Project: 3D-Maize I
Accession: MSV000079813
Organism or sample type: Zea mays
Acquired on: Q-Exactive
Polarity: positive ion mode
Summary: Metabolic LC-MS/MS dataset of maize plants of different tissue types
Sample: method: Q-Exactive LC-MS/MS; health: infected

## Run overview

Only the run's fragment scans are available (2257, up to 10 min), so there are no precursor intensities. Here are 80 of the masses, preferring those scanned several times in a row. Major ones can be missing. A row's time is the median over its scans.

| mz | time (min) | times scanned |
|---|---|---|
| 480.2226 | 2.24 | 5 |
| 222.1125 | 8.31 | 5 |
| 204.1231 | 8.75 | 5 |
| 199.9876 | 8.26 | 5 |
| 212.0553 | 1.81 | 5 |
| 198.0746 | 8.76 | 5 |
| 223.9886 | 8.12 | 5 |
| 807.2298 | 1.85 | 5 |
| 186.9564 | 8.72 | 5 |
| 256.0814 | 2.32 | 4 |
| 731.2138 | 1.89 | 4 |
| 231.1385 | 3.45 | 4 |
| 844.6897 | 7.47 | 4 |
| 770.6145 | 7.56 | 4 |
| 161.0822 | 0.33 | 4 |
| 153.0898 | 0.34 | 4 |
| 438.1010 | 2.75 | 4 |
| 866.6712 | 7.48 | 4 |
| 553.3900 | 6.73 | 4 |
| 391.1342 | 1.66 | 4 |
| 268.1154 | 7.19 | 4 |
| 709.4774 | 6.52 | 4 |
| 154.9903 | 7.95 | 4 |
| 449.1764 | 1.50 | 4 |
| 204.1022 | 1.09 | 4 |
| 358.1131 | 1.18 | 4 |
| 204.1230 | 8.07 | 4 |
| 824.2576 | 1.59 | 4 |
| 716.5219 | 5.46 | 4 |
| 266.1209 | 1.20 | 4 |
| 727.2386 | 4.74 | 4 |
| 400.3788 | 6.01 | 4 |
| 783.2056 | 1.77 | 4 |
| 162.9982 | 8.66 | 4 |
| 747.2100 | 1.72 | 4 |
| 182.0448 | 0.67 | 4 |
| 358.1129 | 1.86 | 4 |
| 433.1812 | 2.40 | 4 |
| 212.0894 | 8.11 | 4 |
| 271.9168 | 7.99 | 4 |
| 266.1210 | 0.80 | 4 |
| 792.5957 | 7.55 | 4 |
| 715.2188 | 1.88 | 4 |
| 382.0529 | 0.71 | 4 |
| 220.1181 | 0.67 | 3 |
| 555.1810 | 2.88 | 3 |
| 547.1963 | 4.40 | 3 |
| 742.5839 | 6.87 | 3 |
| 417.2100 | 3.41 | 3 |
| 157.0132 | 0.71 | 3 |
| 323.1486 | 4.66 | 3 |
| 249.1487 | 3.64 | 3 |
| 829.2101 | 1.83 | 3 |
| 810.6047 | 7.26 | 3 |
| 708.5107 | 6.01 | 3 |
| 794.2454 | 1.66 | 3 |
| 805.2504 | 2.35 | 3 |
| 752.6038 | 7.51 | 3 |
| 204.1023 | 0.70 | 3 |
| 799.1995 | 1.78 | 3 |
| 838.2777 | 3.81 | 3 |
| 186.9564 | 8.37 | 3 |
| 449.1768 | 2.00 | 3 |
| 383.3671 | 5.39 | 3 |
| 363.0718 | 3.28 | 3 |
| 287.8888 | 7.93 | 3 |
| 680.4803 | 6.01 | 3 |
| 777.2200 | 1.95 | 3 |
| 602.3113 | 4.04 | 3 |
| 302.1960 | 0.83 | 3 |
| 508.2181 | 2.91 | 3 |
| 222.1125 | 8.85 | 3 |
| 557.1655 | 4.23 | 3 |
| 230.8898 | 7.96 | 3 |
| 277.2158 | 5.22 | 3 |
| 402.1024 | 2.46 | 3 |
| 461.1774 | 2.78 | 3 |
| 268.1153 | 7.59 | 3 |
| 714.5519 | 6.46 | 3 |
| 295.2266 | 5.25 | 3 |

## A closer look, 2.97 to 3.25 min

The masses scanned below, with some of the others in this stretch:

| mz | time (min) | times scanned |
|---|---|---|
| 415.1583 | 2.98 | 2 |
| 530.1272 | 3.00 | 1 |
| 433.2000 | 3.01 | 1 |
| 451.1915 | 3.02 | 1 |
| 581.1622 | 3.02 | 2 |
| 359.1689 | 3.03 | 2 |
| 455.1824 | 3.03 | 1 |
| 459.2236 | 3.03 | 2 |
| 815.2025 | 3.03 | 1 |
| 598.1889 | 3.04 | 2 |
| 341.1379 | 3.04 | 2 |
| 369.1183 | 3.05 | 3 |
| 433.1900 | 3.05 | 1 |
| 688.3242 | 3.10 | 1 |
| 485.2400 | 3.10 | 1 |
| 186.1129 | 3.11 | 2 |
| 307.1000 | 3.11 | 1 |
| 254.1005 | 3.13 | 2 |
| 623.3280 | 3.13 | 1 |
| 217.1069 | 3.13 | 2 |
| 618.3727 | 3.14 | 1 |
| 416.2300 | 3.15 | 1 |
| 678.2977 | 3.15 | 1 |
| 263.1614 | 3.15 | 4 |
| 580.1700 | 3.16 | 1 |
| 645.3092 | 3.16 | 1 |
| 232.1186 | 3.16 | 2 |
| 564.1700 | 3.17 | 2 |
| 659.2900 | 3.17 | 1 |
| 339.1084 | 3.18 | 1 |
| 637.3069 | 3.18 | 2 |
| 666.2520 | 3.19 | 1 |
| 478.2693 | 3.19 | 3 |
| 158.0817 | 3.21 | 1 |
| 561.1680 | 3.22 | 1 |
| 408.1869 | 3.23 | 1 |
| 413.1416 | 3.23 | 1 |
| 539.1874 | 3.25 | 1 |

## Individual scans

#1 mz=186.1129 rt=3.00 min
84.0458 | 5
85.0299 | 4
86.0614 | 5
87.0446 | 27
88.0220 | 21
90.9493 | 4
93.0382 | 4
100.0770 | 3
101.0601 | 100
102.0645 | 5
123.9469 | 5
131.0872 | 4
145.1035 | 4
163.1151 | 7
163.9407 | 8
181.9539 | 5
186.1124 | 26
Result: Best ion formula, uncertain: C9H16NO3+.
Fragment ions: 87.0446 C4H7O2+ (loss of C5H9NO); 101.0601 C5H9O2+ (loss of C4H7NO); 186.1124 C9H16NO3+ (precursor)

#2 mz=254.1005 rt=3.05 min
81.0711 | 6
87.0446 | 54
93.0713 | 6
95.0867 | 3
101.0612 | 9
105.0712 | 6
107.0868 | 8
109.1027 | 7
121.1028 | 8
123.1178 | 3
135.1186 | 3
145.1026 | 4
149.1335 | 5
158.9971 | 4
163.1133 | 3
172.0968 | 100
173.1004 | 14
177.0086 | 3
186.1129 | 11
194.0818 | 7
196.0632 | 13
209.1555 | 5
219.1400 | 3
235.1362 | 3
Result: Ion C10H17NNaO5+, likely [M+Na]+ of C10H17NO5; structure open. Likely class: Carboxylic acids and derivatives. Another ion of the same compound would help confirm this.
Fragment ions: 87.0446 C4H7O2+; 172.0968 C8H14NO3+ (loss of C2H3NaO2); 186.1129 C9H16NO3+ (loss of CHNaO2); 194.0818 C10H12NO3+

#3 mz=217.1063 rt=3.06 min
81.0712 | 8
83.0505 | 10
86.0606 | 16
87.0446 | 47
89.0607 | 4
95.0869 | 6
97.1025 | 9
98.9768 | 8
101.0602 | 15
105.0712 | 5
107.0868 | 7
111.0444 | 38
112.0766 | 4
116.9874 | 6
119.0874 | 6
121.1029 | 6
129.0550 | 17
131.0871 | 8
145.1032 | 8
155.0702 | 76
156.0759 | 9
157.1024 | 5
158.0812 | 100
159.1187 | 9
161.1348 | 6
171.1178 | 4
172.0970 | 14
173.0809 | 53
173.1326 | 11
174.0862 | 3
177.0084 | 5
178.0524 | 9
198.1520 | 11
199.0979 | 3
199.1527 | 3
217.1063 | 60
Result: Best ion formula, uncertain: C10H17O5+. May be an in-source fragment.
Fragment ions: 87.0446 C4H7O2+; 101.0602 C5H9O2+; 111.0444 C6H7O2+; 129.0550 C6H9O3+ (loss of C4H8O2); 155.0702 C8H11O3+ (loss of C2H6O2); 173.0809 C8H13O4+ (loss of C2H4O); 217.1063 C10H17O5+ (precursor)

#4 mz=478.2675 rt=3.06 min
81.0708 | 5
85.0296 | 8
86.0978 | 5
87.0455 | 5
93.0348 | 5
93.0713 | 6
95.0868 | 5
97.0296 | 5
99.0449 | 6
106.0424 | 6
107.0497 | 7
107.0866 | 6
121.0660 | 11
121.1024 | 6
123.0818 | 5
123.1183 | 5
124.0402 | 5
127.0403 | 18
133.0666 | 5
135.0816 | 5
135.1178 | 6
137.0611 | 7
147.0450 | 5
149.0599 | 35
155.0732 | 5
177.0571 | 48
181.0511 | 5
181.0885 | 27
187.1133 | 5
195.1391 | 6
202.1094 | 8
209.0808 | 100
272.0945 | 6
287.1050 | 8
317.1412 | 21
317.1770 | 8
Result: Low-mass fragments fit 107.0497 C7H7O+, 99.0449 C5H7O2+. Formula: undetermined. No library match.

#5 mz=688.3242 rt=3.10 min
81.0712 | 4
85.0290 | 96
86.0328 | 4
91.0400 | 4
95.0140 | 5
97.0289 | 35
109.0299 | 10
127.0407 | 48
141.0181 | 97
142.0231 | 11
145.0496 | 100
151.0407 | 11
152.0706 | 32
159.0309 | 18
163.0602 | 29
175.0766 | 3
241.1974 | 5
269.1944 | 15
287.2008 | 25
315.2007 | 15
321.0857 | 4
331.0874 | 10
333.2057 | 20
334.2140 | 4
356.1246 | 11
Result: Low-mass fragments fit 152.0706 C8H10NO2+, 97.0289 C5H5O2+, 85.0290 C4H5O2+. Formula: undetermined. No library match.

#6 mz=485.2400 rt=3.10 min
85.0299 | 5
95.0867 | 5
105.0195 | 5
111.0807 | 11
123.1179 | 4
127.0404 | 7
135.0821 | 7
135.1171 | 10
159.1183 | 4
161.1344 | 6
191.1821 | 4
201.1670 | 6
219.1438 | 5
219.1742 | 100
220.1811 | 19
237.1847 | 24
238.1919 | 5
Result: Best ion formula, uncertain: C24H37O10+. A better scan would help confirm this.
Fragment ions: 111.0807 C7H11O+; 123.1179 C9H15+; 135.1171 C10H15+; 219.1742 C15H23O+; 237.1847 C15H25O2+

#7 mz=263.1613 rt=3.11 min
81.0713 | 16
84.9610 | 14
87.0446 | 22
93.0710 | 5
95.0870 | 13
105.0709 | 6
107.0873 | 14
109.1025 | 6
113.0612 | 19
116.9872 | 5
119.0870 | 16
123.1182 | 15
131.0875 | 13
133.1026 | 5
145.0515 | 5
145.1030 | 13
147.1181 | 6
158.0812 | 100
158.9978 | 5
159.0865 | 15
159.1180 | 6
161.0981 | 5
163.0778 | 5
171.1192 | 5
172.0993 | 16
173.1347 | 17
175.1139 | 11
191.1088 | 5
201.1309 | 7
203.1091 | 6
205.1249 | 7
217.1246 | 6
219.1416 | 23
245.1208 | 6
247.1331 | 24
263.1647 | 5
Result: Best ion formula, uncertain: C11H23N2O5+. A better scan would help confirm this.

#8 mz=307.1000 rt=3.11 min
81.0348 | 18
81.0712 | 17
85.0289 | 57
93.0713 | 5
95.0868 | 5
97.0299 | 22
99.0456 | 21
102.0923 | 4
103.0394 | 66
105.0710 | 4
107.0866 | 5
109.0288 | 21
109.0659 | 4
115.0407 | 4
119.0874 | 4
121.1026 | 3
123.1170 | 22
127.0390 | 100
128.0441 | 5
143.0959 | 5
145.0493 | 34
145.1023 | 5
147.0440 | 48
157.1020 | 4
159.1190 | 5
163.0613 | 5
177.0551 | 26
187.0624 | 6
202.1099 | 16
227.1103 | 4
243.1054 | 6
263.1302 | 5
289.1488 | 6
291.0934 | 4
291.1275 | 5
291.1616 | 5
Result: Low-mass fragments fit 127.0390 C6H7O3+, 123.1170 C9H15+, 109.0288 C6H5O2+, 103.0394 C4H7O3+, 85.0289 C4H5O2+. Candidate ion formulas, none certain: C16H19O4S+, score 0.40. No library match.

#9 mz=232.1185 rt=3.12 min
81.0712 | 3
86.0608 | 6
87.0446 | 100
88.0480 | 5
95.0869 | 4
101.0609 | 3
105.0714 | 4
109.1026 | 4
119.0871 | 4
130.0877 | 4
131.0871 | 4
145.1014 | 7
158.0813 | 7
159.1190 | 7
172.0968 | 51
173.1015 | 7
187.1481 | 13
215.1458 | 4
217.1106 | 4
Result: Ion C10H18NO5+, likely [M+H]+ of C10H17NO5; structure open. A better scan would help confirm this.
Fragment ions: 86.0608 C4H8NO+; 87.0446 C4H7O2+; 158.0813 C7H12NO3+ (loss of C3H6O2); 172.0968 C8H14NO3+ (loss of C2H4O2)
Candidates for C10H17NO5 [M+H]+, with the chance of each: 2-[acetyl(2-acetyloxyethyl)amino]ethyl acetate, CC(=O)OCCN(CCOC(C)=O)C(C)=O, p=0.13; something else, p=0.87

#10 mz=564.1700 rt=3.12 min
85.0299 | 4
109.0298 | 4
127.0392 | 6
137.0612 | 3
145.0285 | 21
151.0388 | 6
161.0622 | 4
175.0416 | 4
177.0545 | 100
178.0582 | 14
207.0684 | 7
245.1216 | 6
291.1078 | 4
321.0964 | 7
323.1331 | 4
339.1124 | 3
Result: Best ion formula, uncertain: C26H30NO13+. A better scan would help confirm this.
Fragment ions: 127.0392 C6H7O3+; 145.0285 C9H5O2+; 151.0388 C8H7O3+; 177.0545 C10H9O3+; 291.1078 C12H19O8+; 321.0964 C16H17O7+

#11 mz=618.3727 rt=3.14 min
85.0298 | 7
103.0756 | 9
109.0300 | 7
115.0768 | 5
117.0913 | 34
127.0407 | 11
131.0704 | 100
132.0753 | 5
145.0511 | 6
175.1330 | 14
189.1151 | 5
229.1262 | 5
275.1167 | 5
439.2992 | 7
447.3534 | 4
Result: Low-mass fragments fit 145.0511 C7H5N4+, 131.0704 C6H11O3+, 117.0913 C6H13O2+, 103.0756 C5H11O2+. Formula: undetermined. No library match.

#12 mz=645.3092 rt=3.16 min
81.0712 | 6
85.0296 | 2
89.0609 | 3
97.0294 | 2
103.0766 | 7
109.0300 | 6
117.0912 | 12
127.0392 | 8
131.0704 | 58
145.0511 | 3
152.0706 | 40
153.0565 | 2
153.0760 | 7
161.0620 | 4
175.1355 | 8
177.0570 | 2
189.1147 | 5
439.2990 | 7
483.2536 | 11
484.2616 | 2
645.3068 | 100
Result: Low-mass fragments fit 152.0706 C8H10NO2+, 131.0704 C6H11O3+, 127.0392 C6H7O3+, 117.0912 C6H13O2+. Formula: undetermined. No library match.

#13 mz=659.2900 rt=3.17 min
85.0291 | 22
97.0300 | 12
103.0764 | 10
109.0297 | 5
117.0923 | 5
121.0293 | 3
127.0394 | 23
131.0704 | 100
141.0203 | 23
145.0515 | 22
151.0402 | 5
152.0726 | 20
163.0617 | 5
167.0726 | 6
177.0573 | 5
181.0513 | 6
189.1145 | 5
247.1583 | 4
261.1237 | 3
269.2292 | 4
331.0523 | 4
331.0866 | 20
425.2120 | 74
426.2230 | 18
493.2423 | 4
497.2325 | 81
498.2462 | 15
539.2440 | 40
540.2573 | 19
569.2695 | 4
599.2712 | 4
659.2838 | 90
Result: Low-mass fragments fit 145.0515 C7H5N4+, 131.0704 C6H11O3+, 127.0394 C6H7O3+, 85.0291 C4H5O2+. Formula: undetermined. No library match.

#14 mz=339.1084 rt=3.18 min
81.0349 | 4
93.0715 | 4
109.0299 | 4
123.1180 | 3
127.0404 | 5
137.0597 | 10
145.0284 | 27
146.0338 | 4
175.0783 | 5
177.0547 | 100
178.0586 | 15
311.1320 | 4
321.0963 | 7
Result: Ion C16H19O8+, likely [M+H-H2O]+ of C16H20O9; structure open. A better scan would help confirm this.
Fragment ions: 137.0597 C8H9O2+; 145.0284 C9H5O2+; 177.0547 C10H9O3+; 321.0963 C16H17O7+ (loss of H2O)

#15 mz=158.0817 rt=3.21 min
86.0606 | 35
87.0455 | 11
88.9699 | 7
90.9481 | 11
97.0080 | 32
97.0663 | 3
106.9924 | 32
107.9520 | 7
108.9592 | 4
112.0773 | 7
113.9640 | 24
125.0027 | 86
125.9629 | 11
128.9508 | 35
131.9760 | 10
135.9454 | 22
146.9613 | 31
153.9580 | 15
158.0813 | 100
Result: Best ion formula, uncertain: C7H12NO3+. Another ion of the same compound would help confirm this. Much of the strong signal is not assigned to this ion.

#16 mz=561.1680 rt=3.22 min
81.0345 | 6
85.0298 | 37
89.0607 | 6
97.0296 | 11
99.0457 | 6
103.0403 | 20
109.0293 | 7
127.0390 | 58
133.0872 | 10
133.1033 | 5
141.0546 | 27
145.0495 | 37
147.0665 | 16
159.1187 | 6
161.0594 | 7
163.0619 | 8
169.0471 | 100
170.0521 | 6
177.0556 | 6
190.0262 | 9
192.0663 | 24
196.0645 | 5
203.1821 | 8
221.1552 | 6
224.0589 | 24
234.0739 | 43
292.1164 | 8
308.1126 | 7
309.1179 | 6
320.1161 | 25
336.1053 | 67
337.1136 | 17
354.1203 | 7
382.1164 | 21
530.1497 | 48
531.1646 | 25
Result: Low-mass fragments fit 141.0546 C7H9O3+, 127.0390 C6H7O3+, 109.0293 C6H5O2+. Formula: undetermined. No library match.

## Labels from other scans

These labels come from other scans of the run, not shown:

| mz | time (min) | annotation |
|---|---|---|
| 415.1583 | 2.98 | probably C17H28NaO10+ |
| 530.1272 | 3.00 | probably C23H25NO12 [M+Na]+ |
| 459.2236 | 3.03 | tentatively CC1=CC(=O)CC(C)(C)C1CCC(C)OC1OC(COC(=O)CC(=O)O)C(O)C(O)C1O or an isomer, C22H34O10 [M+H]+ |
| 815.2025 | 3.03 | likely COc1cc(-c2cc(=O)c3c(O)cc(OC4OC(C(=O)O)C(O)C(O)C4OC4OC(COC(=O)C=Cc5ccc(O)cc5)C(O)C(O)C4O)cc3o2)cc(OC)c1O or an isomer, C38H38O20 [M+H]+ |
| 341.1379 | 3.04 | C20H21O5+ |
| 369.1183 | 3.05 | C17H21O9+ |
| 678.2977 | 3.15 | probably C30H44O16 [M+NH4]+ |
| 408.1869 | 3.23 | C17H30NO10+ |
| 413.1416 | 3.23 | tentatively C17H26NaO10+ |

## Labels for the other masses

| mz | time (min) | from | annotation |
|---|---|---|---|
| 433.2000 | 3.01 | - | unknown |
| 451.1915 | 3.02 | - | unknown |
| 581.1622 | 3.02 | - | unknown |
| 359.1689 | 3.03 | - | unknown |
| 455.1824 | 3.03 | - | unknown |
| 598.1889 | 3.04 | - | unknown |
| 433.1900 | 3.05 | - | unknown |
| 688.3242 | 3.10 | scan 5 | unknown |
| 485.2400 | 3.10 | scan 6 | tentatively C24H37O10+ |
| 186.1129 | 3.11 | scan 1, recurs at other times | tentatively C9H16NO3+ (perhaps background, or a peak's tail) |
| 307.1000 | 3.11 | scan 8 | unknown |
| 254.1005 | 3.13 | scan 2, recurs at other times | probably C10H17NO5 [M+Na]+ (perhaps background, or a peak's tail) |
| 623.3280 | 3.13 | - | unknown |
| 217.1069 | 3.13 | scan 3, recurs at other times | tentatively C10H17O5+ (perhaps background, or a peak's tail) |
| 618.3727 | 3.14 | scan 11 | unknown |
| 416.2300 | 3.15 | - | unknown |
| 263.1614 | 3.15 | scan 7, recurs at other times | tentatively C11H23N2O5+ (perhaps background, or a peak's tail) |
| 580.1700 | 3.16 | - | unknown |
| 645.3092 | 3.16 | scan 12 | unknown |
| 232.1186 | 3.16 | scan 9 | probably C10H17NO5 [M+H]+ |
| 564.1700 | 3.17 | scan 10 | tentatively C26H30NO13+ |
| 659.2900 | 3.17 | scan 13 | unknown |
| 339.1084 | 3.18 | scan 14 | probably C16H20O9 [M+H-H2O]+ |
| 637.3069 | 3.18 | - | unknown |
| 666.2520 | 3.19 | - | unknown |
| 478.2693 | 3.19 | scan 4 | unknown |
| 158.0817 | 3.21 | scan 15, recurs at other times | tentatively C7H12NO3+ (the spectrum may be mixed) (perhaps background, or a peak's tail) |
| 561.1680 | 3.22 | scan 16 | unknown |
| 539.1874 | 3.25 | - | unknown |